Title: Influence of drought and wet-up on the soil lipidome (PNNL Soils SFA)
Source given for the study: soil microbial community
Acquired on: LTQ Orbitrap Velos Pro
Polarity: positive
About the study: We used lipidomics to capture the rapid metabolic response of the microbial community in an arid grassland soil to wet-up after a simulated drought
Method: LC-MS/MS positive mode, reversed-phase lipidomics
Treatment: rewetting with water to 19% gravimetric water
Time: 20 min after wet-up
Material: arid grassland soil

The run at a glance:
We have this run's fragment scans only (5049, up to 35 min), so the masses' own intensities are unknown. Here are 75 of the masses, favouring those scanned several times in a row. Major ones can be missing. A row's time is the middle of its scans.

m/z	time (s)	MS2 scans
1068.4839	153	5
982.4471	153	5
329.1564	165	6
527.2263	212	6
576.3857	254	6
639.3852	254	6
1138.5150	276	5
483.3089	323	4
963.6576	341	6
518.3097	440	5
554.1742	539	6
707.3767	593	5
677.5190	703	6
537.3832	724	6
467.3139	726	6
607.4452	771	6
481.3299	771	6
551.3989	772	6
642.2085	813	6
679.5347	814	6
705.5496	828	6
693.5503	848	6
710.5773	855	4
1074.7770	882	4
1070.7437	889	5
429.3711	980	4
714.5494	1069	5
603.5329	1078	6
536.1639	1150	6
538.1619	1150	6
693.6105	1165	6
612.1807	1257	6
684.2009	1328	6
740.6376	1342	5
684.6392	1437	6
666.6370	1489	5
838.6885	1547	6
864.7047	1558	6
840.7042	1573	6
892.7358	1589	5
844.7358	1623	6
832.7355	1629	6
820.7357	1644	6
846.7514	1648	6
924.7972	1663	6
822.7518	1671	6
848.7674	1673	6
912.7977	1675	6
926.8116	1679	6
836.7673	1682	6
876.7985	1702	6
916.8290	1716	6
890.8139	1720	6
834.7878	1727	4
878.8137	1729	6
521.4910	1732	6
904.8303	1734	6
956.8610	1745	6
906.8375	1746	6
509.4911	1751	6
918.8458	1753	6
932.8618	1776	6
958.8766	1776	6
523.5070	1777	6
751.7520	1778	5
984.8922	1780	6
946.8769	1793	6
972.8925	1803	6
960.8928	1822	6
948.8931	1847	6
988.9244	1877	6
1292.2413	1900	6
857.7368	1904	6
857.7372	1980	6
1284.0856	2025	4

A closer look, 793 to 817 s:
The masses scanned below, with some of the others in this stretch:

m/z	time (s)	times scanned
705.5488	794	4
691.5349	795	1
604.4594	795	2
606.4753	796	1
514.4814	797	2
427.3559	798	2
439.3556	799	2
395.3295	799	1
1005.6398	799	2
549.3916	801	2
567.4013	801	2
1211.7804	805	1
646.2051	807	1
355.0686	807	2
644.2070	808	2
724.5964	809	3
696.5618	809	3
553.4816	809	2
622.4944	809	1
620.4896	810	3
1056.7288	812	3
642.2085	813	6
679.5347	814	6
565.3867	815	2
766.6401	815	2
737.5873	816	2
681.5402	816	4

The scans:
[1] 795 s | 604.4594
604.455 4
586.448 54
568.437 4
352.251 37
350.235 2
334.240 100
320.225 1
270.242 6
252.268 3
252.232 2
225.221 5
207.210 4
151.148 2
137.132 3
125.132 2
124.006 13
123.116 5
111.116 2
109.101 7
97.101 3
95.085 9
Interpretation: Ion C33H66NO6S+, likely [M+H]+ of C33H65NO6S; structure open. Likely class: Fatty Acyls.
Fragment ions: 95.085: C7H11+; 109.101: C8H13+; 123.116: C9H15+; 124.006: C2H6NO3S+; 225.221: C15H29O+; 270.242: C16H32NO2+; 334.240: C17H36NO3S+; 352.251: C17H38NO4S+; 568.437: C33H62NO4S+ loss of 2 H2O; 586.448: C33H64NO5S+ loss of H2O; 604.455: C33H66NO6S+ precursor
Chance of each structure for C33H65NO6S [M+H]+: CCCCCCCCC=CCCCCC(O)C(=O)NC(CS(=O)(=O)O)C(O)CCCCCCCCCCCCCC (12%); not listed (88%)

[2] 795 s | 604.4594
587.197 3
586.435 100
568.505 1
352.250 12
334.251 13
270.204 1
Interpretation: Ion formula C33H66NO6S+; adduct and structure open. This scan alone may not settle the call. Some main peaks are unassigned, so the spectrum may be mixed.

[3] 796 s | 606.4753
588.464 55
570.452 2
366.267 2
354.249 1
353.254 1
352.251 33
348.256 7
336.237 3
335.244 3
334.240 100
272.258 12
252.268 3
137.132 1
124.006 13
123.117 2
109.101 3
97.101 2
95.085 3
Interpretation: Best ion formula, uncertain: C33H68NO6S+.
Fragment ions: 124.006: C2H6NO3S+; 272.258: C16H34NO2+; 334.240: C17H36NO3S+; 348.256: C18H38NO3S+; 352.251: C17H38NO4S+; 588.464: C33H66NO5S+ loss of H2O

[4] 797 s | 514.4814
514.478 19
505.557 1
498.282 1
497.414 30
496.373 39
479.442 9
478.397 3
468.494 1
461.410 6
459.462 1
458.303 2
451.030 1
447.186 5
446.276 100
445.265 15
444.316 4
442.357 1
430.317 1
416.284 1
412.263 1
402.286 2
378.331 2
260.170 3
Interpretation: Best ion formula, uncertain: C31H64NO4+. This scan alone may not settle the call. Some main peaks are unassigned, so the spectrum may be mixed.

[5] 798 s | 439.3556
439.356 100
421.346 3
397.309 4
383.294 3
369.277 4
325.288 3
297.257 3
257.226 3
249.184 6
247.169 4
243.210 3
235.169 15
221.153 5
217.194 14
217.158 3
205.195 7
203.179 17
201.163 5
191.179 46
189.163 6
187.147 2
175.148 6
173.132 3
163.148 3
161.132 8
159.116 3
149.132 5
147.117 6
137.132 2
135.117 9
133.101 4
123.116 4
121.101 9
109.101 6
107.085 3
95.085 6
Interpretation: Ion formula C30H47O2+; adduct and structure open.
Fragment ions: 95.085: C7H11+; 107.085: C8H11+; 109.101: C8H13+; 121.101: C9H13+; 123.116: C9H15+; 133.101: C10H13+; 135.117: C10H15+; 137.132: C10H17+; 147.117: C11H15+; 149.132: C11H17+; 159.116: C12H15+; 161.132: C12H17+; 163.148: C12H19+; 173.132: C13H17+; 175.148: C13H19+; 187.147: C14H19+; 189.163: C14H21+; 191.179: C14H23+; 201.163: C15H21+; 203.179: C15H23+; 205.195: C15H25+; 217.158: C15H21O+; 217.194: C16H25+; 221.153: C14H21O2+; 235.169: C15H23O2+; 243.210: C18H27+; 247.169: C16H23O2+; 249.184: C16H25O2+; 257.226: C19H29+; 297.257: C22H33+; 325.288: C24H37+; 369.277: C25H37O2+ loss of C5H10; 383.294: C26H39O2+ loss of C4H8; 397.309: C27H41O2+ loss of C3H6; 421.346: C30H45O+ loss of H2O; 439.356: C30H47O2+ precursor

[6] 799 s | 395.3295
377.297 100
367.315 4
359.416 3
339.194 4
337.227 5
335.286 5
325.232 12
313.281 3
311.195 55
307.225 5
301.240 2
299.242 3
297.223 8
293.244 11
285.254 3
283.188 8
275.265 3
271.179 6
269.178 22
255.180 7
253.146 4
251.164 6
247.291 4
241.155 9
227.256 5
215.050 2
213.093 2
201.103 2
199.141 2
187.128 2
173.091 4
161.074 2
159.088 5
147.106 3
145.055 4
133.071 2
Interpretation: Ion formula C28H43O+; adduct and structure open. This scan alone may not settle the call. Some main peaks are unassigned, so the spectrum may be mixed.

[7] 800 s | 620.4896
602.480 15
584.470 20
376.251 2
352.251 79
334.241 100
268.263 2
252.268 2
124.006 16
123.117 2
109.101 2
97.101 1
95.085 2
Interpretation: [M+H]+ of C34H69NO6S; a weak lead is Sulfobacin A, CC(C)CCCCCCCCCCCC(O)CC(=O)NC(CS(=O)(=O)O)C(O)CCCCCCCCCCCC(C)C or something close to it. Likely class: Fatty Acyls.
Fragment ions: 124.006: C2H6NO3S+; 334.241: C17H36NO3S+; 352.251: C17H38NO4S+; 584.470: C34H66NO4S+ loss of 2 H2O; 602.480: C34H68NO5S+ loss of H2O

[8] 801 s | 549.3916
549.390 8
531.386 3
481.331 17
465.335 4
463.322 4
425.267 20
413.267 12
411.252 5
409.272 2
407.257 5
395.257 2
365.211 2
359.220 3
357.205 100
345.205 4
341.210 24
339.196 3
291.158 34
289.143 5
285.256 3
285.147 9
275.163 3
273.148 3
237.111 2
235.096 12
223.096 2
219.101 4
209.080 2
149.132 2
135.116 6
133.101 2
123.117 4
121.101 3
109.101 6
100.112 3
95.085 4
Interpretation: Best ion formula, uncertain: C36H53O4+. Likely class: Prenol lipids.
Fragment ions: 109.101: C8H13+; 135.116: C10H15+; 219.101: C13H15O3+; 235.096: C13H15O4+; 285.147: C18H21O3+; 289.143: C17H21O4+; 291.158: C17H23O4+; 341.210: C22H29O3+; 357.205: C22H29O4+; 407.257: C27H35O3+; 411.252: C26H35O4+; 413.267: C26H37O4+; 425.267: C27H37O4+; 481.331: C31H45O4+ loss of C5H8; 549.390: C36H53O4+ precursor

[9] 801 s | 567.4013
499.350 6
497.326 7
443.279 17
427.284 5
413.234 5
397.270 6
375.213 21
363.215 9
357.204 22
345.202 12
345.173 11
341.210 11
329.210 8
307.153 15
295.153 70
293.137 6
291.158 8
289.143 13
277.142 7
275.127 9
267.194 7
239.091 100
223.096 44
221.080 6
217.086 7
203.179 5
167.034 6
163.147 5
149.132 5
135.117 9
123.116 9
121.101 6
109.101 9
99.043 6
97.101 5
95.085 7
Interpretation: [M+H]+ of C36H54O5; a weak lead is Furoadhyperforin B, CCC(C)C(=O)C12C(=O)C3=C(OC(C(C)(C)O)C3)C(CC=C(C)C)(CC(CC=C(C)C)C1(C)CCC=C(C)C)C2=O or something close to it. Likely class: Prenol lipids.
Fragment ions: 95.085: C7H11+; 97.101: C7H13+; 99.043: C5H7O2+; 109.101: C8H13+; 121.101: C9H13+; 123.116: C9H15+; 135.117: C10H15+; 149.132: C11H17+; 163.147: C12H19+; 167.034: C8H7O4+; 203.179: C15H23+; 217.086: C13H13O3+; 221.080: C12H13O4+; 223.096: C12H15O4+; 239.091: C12H15O5+; 267.194: C16H27O3+; 275.127: C16H19O4+; 277.142: C16H21O4+; 289.143: C17H21O4+; 291.158: C17H23O4+; 293.137: C16H21O5+; 295.153: C16H23O5+; 307.153: C17H23O5+; 329.210: C21H29O3+; 341.210: C22H29O3+; 357.204: C22H29O4+; 363.215: C21H31O5+; 427.284: C27H39O4+; 443.279: C27H39O5+; 497.326: C31H45O5+ loss of C5H10

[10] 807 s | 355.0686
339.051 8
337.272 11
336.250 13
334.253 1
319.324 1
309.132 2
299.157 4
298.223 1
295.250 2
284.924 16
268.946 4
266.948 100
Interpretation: Reads as siloxane background ion. This scan alone may not settle the call.

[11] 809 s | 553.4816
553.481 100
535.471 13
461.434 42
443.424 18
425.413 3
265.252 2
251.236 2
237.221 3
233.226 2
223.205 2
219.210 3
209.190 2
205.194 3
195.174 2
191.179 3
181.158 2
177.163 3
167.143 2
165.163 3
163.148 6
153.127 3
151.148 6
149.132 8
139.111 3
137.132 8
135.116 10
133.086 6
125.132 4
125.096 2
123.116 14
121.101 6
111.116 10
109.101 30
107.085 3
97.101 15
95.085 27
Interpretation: Best ion formula, uncertain: C34H65O5+.
Fragment ions: 95.085: C7H11+; 97.101: C7H13+; 107.085: C8H11+; 109.101: C8H13+; 111.116: C8H15+; 121.101: C9H13+; 123.116: C9H15+; 125.096: C8H13O+; 125.132: C9H17+; 135.116: C10H15+; 137.132: C10H17+; 139.111: C9H15O+; 149.132: C11H17+; 151.148: C11H19+; 153.127: C10H17O+; 163.148: C12H19+; 165.163: C12H21+; 167.143: C11H19O+; 177.163: C13H21+; 181.158: C12H21O+; 191.179: C14H23+; 195.174: C13H23O+; 205.194: C15H25+; 209.190: C14H25O+; 219.210: C16H27+; 223.205: C15H27O+; 233.226: C17H29+; 237.221: C16H29O+; 251.236: C17H31O+; 425.413: C31H53+; 443.424: C31H55O+; 461.434: C31H57O2+ loss of C3H8O3; 535.471: C34H63O4+ loss of H2O; 553.481: C34H65O5+ precursor

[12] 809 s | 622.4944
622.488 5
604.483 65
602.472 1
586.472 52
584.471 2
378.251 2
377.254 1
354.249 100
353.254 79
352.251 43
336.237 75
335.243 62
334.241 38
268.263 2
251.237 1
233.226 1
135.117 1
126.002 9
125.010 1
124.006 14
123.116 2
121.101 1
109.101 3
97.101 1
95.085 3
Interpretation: Mass differences fit H2O to 604.483, 2 H2O to 586.472.

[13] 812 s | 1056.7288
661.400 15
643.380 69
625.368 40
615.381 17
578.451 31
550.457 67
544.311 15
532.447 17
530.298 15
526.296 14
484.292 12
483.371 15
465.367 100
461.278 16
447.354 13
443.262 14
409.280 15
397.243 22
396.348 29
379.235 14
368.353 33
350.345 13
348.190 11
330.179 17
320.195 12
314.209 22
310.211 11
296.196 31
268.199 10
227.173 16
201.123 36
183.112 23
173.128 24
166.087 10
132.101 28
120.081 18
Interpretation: Fragments with one fitting formula: 173.128 C8H17N2O2+, 120.081 C8H10N+. Possible markers: 120.081 (phenylalanine immonium).

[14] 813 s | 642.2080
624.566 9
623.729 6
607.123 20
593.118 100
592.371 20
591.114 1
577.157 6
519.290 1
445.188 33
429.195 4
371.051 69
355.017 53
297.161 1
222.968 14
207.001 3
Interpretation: Reads as siloxane background ion. This scan alone may not settle the call.

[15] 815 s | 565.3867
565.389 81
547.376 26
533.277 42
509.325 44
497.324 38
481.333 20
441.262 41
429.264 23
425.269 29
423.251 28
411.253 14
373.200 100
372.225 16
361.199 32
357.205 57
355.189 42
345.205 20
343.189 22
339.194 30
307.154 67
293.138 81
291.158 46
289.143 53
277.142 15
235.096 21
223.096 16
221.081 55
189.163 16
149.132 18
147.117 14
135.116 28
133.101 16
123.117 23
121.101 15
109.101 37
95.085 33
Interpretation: Ion C36H53O5+, likely [M+H]+ of C36H52O5; structure open.
Fragment ions: 95.085: C7H11+; 109.101: C8H13+; 121.101: C9H13+; 123.117: C9H15+; 133.101: C10H13+; 135.116: C10H15+; 147.117: C11H15+; 149.132: C11H17+; 189.163: C14H21+; 221.081: C12H13O4+; 223.096: C12H15O4+; 235.096: C13H15O4+; 277.142: C16H21O4+; 289.143: C17H21O4+; 291.158: C17H23O4+; 293.138: C16H21O5+; 307.154: C17H23O5+; 339.194: C22H27O3+; 343.189: C21H27O4+; 345.205: C21H29O4+; 355.189: C22H27O4+; 357.205: C22H29O4+; 361.199: C21H29O5+; 373.200: C22H29O5+; 411.253: C26H35O4+; 423.251: C27H35O4+; 425.269: C27H37O4+; 429.264: C26H37O5+; 441.262: C27H37O5+; 497.324: C31H45O5+ loss of C5H8; 509.325: C32H45O5+ loss of C4H8; 547.376: C36H51O4+ loss of H2O; 565.389: C36H53O5+ precursor
Chance of each structure for C36H52O5 [M+H]+: CCC(C)C(=O)C12C(=O)C3=C(OC(C)(C)C4OC34)C(CC=C(C)C)(CC(CC=C(C)C)C1(C)CCC=C(C)C)C2=O (in silico) (10%); CCC(C)C(=O)C12C(=O)C3(CC=C(C)CCC=C(C)C)CC(C(C4OC4(C)C)C(CC=C(C)C)(C3=O)C1=O)C2(C)C (4%); not listed (86%)

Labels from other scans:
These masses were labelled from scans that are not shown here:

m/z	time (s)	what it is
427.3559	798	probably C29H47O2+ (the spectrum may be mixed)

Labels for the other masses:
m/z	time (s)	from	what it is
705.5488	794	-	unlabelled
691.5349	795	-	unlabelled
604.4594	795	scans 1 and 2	probably C33H65NO6S [M+H]+
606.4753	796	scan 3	tentatively C33H68NO6S+
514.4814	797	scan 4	tentatively C31H64NO4+ (the spectrum may be mixed)
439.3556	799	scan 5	C30H47O2+
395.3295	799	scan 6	probably C28H43O+ (the spectrum may be mixed)
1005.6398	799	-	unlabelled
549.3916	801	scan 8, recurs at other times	tentatively C36H53O4+ (perhaps background, or a peak's tail)
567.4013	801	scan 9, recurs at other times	tentatively Furoadhyperforin B or an isomer, C36H54O5 [M+H]+ (perhaps background, or a peak's tail)
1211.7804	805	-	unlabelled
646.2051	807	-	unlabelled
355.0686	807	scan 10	probably a siloxane background ion
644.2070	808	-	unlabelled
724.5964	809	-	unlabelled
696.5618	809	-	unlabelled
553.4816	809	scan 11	tentatively C34H65O5+
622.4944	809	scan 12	unlabelled
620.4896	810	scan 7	tentatively Sulfobacin A or an isomer, C34H69NO6S [M+H]+
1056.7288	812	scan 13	unlabelled
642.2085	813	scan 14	probably a siloxane background ion
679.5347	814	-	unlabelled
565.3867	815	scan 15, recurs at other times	probably C36H52O5 [M+H]+ (perhaps background, or a peak's tail)
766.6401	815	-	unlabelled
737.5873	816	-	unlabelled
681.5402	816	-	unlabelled